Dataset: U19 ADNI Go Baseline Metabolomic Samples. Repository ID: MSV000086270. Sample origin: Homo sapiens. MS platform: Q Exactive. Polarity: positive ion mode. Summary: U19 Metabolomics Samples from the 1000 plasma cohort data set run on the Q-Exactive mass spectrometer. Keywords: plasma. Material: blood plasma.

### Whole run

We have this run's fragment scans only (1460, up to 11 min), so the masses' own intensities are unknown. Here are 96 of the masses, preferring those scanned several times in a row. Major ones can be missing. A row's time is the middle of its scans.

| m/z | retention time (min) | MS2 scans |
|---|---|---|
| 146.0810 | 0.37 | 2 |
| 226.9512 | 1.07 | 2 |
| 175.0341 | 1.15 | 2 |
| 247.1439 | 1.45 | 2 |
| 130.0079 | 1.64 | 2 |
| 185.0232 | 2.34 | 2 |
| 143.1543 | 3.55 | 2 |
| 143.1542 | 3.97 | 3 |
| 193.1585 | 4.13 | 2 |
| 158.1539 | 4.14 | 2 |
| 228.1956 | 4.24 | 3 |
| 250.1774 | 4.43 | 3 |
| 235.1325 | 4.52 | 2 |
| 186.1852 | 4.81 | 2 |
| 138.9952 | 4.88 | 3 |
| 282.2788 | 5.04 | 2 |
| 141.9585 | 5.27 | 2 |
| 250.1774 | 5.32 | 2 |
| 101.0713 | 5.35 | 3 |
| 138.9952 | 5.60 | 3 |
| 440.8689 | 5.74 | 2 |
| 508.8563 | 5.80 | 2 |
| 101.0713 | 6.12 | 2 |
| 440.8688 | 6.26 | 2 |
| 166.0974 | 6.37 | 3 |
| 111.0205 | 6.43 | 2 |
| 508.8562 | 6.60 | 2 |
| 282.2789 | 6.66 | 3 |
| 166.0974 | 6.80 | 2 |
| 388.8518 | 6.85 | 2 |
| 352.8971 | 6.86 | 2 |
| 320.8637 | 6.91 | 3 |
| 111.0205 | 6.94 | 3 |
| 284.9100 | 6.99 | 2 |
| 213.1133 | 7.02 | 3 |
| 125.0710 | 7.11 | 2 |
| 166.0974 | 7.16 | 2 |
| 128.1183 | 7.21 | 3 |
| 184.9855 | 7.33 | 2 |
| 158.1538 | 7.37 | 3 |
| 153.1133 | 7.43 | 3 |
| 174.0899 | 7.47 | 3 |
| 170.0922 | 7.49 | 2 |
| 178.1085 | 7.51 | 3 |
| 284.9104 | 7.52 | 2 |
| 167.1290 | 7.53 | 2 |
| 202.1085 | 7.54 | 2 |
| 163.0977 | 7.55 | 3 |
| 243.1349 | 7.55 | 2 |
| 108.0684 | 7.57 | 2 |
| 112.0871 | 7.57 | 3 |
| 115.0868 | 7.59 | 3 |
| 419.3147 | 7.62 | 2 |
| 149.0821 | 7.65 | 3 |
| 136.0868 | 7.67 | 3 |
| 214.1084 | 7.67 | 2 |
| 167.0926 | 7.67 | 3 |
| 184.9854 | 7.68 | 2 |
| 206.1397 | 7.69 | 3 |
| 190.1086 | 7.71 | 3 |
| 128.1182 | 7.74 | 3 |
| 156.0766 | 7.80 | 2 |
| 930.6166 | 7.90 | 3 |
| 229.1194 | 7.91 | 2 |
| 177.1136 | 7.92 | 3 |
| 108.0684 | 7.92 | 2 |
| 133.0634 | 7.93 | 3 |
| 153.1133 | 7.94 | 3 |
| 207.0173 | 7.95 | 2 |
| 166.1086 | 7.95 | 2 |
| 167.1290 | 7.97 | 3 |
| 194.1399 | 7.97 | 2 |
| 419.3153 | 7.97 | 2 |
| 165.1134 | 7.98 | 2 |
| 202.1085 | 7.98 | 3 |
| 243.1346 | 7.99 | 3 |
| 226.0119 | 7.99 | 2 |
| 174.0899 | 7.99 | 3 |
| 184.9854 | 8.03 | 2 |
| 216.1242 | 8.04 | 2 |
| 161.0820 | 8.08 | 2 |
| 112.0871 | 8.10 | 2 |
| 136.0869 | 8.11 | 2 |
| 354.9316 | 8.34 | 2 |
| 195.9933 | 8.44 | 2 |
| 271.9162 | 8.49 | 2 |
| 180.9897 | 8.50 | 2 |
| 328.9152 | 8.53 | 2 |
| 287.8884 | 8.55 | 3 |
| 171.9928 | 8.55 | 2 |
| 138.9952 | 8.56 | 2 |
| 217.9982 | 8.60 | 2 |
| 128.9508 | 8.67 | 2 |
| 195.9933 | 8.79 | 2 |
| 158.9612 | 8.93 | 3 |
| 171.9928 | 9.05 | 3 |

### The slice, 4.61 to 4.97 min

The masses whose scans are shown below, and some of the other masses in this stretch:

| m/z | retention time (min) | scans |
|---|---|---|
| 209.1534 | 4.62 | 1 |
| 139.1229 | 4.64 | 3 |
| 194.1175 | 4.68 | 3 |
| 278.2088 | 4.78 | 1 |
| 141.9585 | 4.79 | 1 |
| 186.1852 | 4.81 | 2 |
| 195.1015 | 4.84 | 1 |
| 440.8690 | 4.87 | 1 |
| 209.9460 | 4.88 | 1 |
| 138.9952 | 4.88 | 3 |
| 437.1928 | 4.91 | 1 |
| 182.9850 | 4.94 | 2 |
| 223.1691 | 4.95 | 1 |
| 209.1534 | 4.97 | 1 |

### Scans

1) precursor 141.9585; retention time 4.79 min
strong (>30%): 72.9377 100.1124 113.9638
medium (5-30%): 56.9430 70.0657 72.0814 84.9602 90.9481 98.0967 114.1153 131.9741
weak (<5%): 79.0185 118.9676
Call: Reads as inorganic or metal-containing ion. Estimated probability 0.80.

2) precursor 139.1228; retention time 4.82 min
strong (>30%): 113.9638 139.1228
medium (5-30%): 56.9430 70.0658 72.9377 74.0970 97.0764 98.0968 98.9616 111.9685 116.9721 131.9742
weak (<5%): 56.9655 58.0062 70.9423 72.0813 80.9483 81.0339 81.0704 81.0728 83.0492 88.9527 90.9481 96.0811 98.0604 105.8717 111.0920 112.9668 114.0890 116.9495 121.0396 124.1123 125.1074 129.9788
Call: Ion formula probably C8H15N2+. This spectrum alone may not be enough to confirm it.

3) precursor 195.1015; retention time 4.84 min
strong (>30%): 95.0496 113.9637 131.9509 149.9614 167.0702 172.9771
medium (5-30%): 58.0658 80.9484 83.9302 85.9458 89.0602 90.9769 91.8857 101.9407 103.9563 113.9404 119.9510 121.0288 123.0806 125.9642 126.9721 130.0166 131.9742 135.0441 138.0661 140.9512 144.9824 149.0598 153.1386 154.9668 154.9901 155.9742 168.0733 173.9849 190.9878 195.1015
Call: C11H15O3+; most likely C11H14O3 as [M+H]+. No structure assigned. Some main peaks are unassigned, so the spectrum may be mixed.

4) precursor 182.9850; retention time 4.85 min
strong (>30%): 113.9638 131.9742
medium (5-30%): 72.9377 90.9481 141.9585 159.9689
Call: Reads as inorganic or metal-containing ion. Estimated probability 0.80.

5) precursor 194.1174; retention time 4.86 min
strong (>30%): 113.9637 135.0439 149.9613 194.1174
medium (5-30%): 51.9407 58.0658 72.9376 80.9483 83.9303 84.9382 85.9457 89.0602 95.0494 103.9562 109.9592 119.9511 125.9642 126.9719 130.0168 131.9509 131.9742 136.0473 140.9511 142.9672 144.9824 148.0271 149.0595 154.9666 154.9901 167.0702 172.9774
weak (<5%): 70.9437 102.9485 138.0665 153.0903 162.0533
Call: The ion is C11H16NO2+. This scan alone may not settle the call. Some main peaks are unassigned, so the spectrum may be mixed.

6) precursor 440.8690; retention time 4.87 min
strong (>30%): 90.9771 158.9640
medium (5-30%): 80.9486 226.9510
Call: Reads as inorganic or metal-containing ion. Estimated probability 0.80.

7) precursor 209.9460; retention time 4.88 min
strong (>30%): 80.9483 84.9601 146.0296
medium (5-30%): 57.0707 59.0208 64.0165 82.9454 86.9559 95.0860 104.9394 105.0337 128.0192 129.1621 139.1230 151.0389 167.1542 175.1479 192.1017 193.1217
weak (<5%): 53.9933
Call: No annotation.

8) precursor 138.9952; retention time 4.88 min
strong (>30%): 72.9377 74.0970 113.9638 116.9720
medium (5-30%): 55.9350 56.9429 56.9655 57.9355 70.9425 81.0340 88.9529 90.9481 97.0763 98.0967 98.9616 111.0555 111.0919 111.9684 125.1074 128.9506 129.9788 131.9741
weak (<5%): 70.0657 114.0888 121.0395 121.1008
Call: Reads as inorganic or metal-containing ion. Estimated probability 0.80.

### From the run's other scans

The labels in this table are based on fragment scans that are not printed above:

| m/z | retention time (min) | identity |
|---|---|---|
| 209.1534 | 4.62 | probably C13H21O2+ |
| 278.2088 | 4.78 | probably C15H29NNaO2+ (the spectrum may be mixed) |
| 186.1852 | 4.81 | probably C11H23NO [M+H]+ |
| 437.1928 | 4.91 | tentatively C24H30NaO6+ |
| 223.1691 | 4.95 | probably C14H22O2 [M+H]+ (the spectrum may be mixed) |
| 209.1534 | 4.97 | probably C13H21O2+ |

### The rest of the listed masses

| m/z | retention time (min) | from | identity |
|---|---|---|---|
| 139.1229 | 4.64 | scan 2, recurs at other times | tentatively C8H15N2+ (perhaps background, or a peak's tail) |
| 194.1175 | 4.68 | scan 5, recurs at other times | probably C11H16NO2+ (the spectrum may be mixed) (perhaps background, or a peak's tail) |
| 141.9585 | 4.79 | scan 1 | probably an inorganic or metal-containing ion |
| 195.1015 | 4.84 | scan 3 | probably C11H14O3 [M+H]+ (the spectrum may be mixed) |
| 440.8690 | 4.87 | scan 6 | probably an inorganic or metal-containing ion |
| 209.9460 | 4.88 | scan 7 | unknown |
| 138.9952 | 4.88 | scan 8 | probably an inorganic or metal-containing ion |
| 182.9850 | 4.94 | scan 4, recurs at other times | probably an inorganic or metal-containing ion (perhaps background, or a peak's tail) |